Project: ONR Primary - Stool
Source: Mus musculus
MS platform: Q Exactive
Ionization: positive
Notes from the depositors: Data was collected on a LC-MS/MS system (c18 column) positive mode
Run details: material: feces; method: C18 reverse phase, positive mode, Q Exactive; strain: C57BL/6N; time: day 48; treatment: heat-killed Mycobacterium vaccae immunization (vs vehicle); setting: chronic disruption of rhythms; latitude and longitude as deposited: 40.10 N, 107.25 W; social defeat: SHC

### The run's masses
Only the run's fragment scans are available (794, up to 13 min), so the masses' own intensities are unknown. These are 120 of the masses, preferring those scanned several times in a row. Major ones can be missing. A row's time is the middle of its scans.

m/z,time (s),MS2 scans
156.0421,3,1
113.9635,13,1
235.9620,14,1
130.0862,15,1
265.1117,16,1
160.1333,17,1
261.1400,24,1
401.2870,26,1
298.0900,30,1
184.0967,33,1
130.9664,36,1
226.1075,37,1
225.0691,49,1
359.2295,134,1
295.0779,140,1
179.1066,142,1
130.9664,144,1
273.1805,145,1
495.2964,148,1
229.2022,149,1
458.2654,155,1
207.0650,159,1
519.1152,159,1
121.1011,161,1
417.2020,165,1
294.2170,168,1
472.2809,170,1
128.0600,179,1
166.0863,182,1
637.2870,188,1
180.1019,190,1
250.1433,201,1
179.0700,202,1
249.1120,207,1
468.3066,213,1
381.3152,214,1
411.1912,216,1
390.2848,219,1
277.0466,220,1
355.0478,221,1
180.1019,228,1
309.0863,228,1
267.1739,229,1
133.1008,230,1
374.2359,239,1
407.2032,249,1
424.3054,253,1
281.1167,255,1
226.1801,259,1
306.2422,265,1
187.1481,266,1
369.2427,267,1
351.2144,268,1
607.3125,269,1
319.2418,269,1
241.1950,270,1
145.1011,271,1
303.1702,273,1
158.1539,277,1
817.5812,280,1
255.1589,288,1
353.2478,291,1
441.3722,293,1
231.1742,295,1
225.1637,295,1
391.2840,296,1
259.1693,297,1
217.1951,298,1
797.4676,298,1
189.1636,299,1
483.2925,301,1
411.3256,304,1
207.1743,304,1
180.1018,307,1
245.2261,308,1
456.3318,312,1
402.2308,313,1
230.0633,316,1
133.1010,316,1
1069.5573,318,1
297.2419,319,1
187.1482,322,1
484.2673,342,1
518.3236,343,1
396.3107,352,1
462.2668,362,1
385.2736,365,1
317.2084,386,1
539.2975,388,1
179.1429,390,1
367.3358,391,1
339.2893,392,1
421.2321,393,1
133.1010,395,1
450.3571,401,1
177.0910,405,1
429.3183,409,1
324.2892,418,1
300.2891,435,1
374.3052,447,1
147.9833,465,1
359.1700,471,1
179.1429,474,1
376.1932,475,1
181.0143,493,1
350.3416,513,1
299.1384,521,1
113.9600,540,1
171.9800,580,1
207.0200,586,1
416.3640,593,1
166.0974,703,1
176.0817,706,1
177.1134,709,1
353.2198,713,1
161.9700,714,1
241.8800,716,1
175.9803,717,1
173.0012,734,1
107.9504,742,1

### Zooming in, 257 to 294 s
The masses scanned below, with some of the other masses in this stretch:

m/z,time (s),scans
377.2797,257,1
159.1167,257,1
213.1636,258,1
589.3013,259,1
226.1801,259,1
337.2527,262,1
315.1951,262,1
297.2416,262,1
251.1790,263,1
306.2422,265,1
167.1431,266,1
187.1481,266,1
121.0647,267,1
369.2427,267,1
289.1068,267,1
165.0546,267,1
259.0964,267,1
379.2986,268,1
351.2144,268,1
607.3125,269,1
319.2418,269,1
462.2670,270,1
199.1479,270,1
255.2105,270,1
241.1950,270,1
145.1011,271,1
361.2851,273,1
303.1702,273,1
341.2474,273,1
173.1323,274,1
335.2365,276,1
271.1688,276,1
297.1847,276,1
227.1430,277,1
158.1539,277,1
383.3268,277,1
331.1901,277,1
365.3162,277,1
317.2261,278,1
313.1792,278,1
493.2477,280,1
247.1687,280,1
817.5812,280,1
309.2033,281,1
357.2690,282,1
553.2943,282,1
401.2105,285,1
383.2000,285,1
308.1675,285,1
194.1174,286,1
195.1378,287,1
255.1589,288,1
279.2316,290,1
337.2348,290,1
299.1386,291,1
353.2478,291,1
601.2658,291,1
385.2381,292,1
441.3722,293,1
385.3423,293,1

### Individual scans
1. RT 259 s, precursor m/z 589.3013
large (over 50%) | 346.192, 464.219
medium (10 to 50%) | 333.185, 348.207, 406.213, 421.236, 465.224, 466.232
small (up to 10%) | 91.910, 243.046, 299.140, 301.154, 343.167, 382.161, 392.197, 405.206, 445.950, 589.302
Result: Ion C33H41N4O6+, likely [M+H]+ of C33H40N4O6; structure open. Likely class: Tetrapyrroles and derivatives.
Possible structures for C33H40N4O6 [M+H]+ (probability): 0.13 CC=C1C(=CC2=NC(=Cc3[nH]c(CC4NC(=O)C(CC)=C4C)c(C)c3CCC(=O)O)C(CCC(=O)O)=C2C)NC(=O)C1C (in silico) | 0.87 none of these

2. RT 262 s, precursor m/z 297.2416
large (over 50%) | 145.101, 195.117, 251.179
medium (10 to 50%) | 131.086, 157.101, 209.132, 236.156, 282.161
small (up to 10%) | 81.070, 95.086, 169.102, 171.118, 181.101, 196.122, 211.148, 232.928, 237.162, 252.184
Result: Ion formula C18H33O3+; adduct and structure open. This scan alone may not settle the call.

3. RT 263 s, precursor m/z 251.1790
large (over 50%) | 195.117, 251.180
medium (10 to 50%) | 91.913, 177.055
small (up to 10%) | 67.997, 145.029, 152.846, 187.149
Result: Mass differences fit C4H8 to 195.117. Ion formula C19H23+; adduct and structure open. This scan alone may not settle the call.

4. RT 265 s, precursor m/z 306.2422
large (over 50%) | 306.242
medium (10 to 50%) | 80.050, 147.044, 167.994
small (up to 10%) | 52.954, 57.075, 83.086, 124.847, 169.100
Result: Ion C19H32NO2+, likely [M]+ of C19H32NO2; structure open.
Possible structures for C19H32NO2 [M]+ (probability): 0.50 14-pyridin-1-ium-1-yltetradecanoic acid, O=C(O)CCCCCCCCCCCCC[n+]1ccccc1 | 0.50 none of these

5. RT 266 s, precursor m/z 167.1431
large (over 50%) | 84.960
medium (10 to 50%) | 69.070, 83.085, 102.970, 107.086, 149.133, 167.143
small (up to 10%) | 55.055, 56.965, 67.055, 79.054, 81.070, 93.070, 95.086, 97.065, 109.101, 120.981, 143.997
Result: Mass differences fit H2O to 149.133. Ion formula C11H19O+; adduct and structure open.

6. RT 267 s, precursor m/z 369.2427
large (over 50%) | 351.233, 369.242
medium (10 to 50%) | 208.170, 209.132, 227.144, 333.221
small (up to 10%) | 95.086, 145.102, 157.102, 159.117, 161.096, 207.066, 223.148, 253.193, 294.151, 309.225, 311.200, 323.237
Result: Mass differences fit H2O to 351.233, 2 H2O to 333.221. Tentative composition C24H33O3+.

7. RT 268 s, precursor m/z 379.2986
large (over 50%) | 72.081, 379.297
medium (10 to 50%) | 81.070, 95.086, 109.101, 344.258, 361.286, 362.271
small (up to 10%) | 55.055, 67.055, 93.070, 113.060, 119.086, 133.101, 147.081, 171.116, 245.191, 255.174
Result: By mass alone: 109.101 C8H13+, 95.086 C7H11+, 81.070 C6H9+, 72.081 C4H10N+, 67.055 C5H7+.

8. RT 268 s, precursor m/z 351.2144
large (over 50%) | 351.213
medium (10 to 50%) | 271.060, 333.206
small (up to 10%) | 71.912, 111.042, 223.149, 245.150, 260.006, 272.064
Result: Tentative composition C18H32NaO5+. This scan alone may not settle the call.

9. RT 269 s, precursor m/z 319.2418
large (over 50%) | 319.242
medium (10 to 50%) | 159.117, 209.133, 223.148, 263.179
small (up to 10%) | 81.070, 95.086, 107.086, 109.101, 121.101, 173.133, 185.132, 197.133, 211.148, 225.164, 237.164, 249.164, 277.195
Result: Mass differences fit C3H6 to 277.195, C4H8 to 263.179. Tentative composition C24H31+.

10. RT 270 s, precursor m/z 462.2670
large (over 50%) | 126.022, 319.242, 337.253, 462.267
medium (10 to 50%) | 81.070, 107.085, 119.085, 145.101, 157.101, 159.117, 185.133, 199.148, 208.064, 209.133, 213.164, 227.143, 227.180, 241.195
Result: Tentative composition C26H40NO4S+.

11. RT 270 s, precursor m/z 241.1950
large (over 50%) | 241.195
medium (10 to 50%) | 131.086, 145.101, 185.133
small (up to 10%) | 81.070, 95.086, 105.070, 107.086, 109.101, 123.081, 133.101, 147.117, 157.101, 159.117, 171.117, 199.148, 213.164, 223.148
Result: Mass differences fit C2H4 to 213.164, C3H6 to 199.148, C4H8 to 185.133. Ion C18H25+, likely [M+H-2H2O]+ of C18H28O2; structure open.
Possible structures (probability): 0.26 19 norandrosterone, CC12CCC3C4CCC(O)CC4CCC3C1CCC2=O as [M+H-2H2O]+ | 0.08 CC1=C2CCC3C4=C(CCC3C2CC1)CC(O)CC4 as [M+H-H2O]+ | 0.03 CC12CCC3C4=C(CCCC4)CCC3C1CCC2=O as [M+H-H2O]+ | 0.63 none of these

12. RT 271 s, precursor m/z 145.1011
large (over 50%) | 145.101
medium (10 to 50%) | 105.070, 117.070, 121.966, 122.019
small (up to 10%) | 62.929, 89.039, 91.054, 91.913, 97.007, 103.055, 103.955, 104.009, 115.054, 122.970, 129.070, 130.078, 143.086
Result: Mass differences fit C2H4 to 117.070. Ion formula C11H13+; adduct and structure open. This scan alone may not settle the call.

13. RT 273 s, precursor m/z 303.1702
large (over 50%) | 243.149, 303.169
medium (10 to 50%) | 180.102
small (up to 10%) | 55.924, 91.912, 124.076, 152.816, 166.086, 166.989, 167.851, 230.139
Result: Mass differences fit C2H4O2 to 243.149. Ion C17H23N2O3+, likely [M+H]+ of C17H22N2O3; structure open.
Possible structures for C17H22N2O3 [M+H]+ (probability): 0.17 CCC1=C(C)C(=O)NC1=Cc1[nH]c(C)c(CCC(=O)O)c1C | 0.04 CCC1=C(C)C(=O)NC1=Cc1[nH]c(C)c(CC(=O)OC)c1C | 0.04 C=CC1=C(C)C(Cc2[nH]cc(CCC(=O)OC)c2C)NC1=O | 0.75 none of these

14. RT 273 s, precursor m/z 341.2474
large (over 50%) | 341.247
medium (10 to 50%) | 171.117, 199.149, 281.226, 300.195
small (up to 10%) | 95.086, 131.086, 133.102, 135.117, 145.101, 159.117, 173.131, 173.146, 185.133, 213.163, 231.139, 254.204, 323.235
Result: Mass differences fit C2H4O2 to 281.226. Tentative composition C23H33O2+.

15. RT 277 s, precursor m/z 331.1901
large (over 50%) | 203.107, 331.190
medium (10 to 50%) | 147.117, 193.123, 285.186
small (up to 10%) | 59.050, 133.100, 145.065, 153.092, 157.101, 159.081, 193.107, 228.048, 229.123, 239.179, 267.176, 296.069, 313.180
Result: Mass differences fit CH2O2 to 285.186. Ion formula C20H27O4+; adduct and structure open. This scan alone may not settle the call.

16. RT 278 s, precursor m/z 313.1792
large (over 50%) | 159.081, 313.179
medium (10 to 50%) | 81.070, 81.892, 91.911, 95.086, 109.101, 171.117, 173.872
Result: Ion C20H25O3+, likely [M+H]+ of C20H24O3; structure open.
Possible structures for C20H24O3 [M+H]+ (probability): 0.11 C#COC1(O)CCC2C3CCc4cc(O)ccc4C3CCC21C | 0.07 CC12CCC3c4ccc(O)cc4CCC3C1C=CC21OCCO1 | 0.05 COC(=O)C1=CCC2C3CCc4cc(O)ccc4C3CCC12C | 0.77 none of these

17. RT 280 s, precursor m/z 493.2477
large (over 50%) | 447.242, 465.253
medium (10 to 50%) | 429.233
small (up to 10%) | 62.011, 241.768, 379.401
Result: Mass differences fit CO to 465.253, CH2O2 to 447.242, CH2O2 + H2O to 429.233. Formula candidates: C32H33N2O3+, score 0.84. Top candidate: [M+H]+ of C32H32N2O3.

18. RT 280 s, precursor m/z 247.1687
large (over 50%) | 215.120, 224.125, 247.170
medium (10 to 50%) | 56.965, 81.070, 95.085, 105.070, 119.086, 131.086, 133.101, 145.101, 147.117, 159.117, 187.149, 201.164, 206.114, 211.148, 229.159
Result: Mass differences fit H2O to 229.159, 2 H2O to 211.148, CH2O2 to 201.164, C2H4O2 to 187.149. Ion formula C16H23O2+; adduct and structure open.

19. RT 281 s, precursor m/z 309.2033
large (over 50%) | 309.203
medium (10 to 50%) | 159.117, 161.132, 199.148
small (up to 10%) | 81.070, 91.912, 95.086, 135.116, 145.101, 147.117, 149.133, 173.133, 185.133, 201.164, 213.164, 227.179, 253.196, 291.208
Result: Tentative composition C16H30NaO4+.

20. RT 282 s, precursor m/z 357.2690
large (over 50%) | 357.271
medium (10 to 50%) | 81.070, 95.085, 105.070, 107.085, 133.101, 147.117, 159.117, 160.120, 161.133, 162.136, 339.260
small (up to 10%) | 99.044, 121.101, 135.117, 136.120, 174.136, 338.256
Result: Mass differences fit H2O to 339.260. By mass alone: 133.101 C10H13+, 107.085 C8H11+, 105.070 C8H9+, 95.085 C7H11+, 81.070 C6H9+.

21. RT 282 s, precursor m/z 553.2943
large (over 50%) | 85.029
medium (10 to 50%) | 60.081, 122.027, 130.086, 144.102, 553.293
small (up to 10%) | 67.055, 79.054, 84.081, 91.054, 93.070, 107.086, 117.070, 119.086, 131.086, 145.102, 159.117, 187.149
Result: By mass alone: 144.102 C7H14NO2+, 130.086 C6H12NO2+, 85.029 C4H5O2+, 79.054 C6H7+, 60.081 C3H10N+. Formula candidates: C28H45N2O7S+, score 0.58.

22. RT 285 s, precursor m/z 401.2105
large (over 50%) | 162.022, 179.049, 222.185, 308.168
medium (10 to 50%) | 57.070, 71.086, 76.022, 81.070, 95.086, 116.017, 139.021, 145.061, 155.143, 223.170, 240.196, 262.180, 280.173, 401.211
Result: Ion C19H33N2O5S+, likely [M+H]+ of C19H32N2O5S; structure open. Likely class: Carboxylic acids and derivatives.

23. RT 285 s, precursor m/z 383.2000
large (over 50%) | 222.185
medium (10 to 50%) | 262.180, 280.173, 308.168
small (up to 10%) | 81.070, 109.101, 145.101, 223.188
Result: Elutes with scan 22, and the two masses fit one molecule, C19H32N2O5S, as [M+H]+ there and [M+H-H2O]+ here. That would make the ion C19H31N2O4S+.

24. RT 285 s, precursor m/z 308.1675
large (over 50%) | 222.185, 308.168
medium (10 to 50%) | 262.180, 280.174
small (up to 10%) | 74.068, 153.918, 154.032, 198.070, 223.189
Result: Mass differences fit CO to 280.174. Tentative composition C17H26NO2S+. This ion alone may not settle the call.

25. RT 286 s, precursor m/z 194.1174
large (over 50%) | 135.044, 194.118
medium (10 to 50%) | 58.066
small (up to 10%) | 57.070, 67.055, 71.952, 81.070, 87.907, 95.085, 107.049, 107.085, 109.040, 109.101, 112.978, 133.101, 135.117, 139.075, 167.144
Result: Mass differences fit C3H9N to 135.044. [M]+ of C11H16NO2; a weak lead is (4-carboxyphenyl)methyl-trimethylazanium, C[N+](C)(C)Cc1ccc(C(=O)O)cc1 or something close to it.
Possible structures for C11H16NO2 [M]+ (probability): 0.40 (4-carboxyphenyl)methyl-trimethylazanium, C[N+](C)(C)Cc1ccc(C(=O)O)cc1 | 0.60 none of these

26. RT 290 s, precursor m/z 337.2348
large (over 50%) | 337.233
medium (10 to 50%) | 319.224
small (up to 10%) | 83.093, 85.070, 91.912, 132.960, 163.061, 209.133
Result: Mass differences fit H2O to 319.224. Tentative composition C18H34NaO4+.

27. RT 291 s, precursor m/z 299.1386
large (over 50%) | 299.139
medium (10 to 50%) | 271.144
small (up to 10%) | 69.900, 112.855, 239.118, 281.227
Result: Mass differences fit CO to 271.144, C2H4O2 to 239.118. Ion C17H19N2O3+, likely [M+H]+ of C17H18N2O3; structure open.
Possible structures for C17H18N2O3 [M+H]+ (probability): 0.22 methyl 1-(8-formylquinolin-6-yl)piperidine-2-carboxylate, COC(=O)C1CCCCN1c1cc(C=O)c2ncccc2c1 | 0.78 none of these

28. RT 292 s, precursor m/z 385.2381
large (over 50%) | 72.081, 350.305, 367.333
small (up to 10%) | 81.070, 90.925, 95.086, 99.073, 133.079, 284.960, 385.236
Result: Ion formula C24H33O4+; adduct and structure open. This scan alone may not settle the call. Some main peaks are unassigned, so the spectrum may be mixed.

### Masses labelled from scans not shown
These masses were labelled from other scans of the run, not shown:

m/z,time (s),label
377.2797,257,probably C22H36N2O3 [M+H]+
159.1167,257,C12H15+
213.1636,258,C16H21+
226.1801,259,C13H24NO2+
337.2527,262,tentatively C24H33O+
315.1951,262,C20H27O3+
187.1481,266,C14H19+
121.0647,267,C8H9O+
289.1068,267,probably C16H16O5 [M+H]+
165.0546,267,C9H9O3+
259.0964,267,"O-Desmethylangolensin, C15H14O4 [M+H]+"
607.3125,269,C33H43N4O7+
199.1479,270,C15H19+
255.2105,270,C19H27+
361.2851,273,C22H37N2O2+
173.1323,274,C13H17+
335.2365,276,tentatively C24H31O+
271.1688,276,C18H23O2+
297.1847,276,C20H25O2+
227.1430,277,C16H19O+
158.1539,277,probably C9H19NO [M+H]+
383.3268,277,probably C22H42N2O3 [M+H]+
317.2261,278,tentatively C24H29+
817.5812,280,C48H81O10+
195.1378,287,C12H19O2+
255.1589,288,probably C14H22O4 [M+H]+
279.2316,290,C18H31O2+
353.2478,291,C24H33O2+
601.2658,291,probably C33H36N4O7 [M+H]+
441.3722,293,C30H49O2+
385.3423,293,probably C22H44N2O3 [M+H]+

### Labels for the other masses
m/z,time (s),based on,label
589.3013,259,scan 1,probably C33H40N4O6 [M+H]+
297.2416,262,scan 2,probably C18H33O3+
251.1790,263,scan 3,probably C19H23+
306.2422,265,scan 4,probably C19H32NO2 [M]+
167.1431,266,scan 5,probably C11H19O+
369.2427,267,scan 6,tentatively C24H33O3+
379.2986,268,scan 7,unlabelled
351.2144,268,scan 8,tentatively C18H32NaO5+
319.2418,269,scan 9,tentatively C24H31+
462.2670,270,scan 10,tentatively C26H40NO4S+
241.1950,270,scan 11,probably C18H28O2 [M+H-2H2O]+
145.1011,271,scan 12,probably C11H13+
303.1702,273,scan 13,probably C17H22N2O3 [M+H]+
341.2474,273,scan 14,tentatively C23H33O2+
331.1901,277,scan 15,probably C20H27O4+
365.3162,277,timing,probably [M+H-H2O]+ of the molecule that gives 383.3268 (C22H42N2O3)
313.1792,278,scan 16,probably C20H24O3 [M+H]+
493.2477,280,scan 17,unlabelled
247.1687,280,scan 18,C16H23O2+
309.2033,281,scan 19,tentatively C16H30NaO4+
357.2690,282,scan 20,unlabelled
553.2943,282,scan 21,unlabelled
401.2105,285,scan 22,probably C19H32N2O5S [M+H]+
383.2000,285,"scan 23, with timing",probably [M+H-H2O]+ of the molecule that gives 401.2105 (C19H32N2O5S)
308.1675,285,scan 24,tentatively C17H26NO2S+
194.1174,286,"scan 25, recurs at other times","tentatively (4-carboxyphenyl)methyl-trimethylazanium or an isomer, C11H16NO2 [M]+, usually a lab contaminant (perhaps background, or a peak's tail)"
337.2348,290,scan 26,tentatively C18H34NaO4+
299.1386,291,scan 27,probably C17H18N2O3 [M+H]+
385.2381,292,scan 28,probably C24H33O4+ (the spectrum may be mixed)

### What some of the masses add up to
- At 277 s, 2 masses probably come from one molecule, C22H42N2O3: 383.3268 [M+H]+ and 365.3162 [M+H-H2O]+.
- At 285 s, 2 masses probably come from one molecule, C19H32N2O5S: 401.2105 [M+H]+ and 383.2000 [M+H-H2O]+.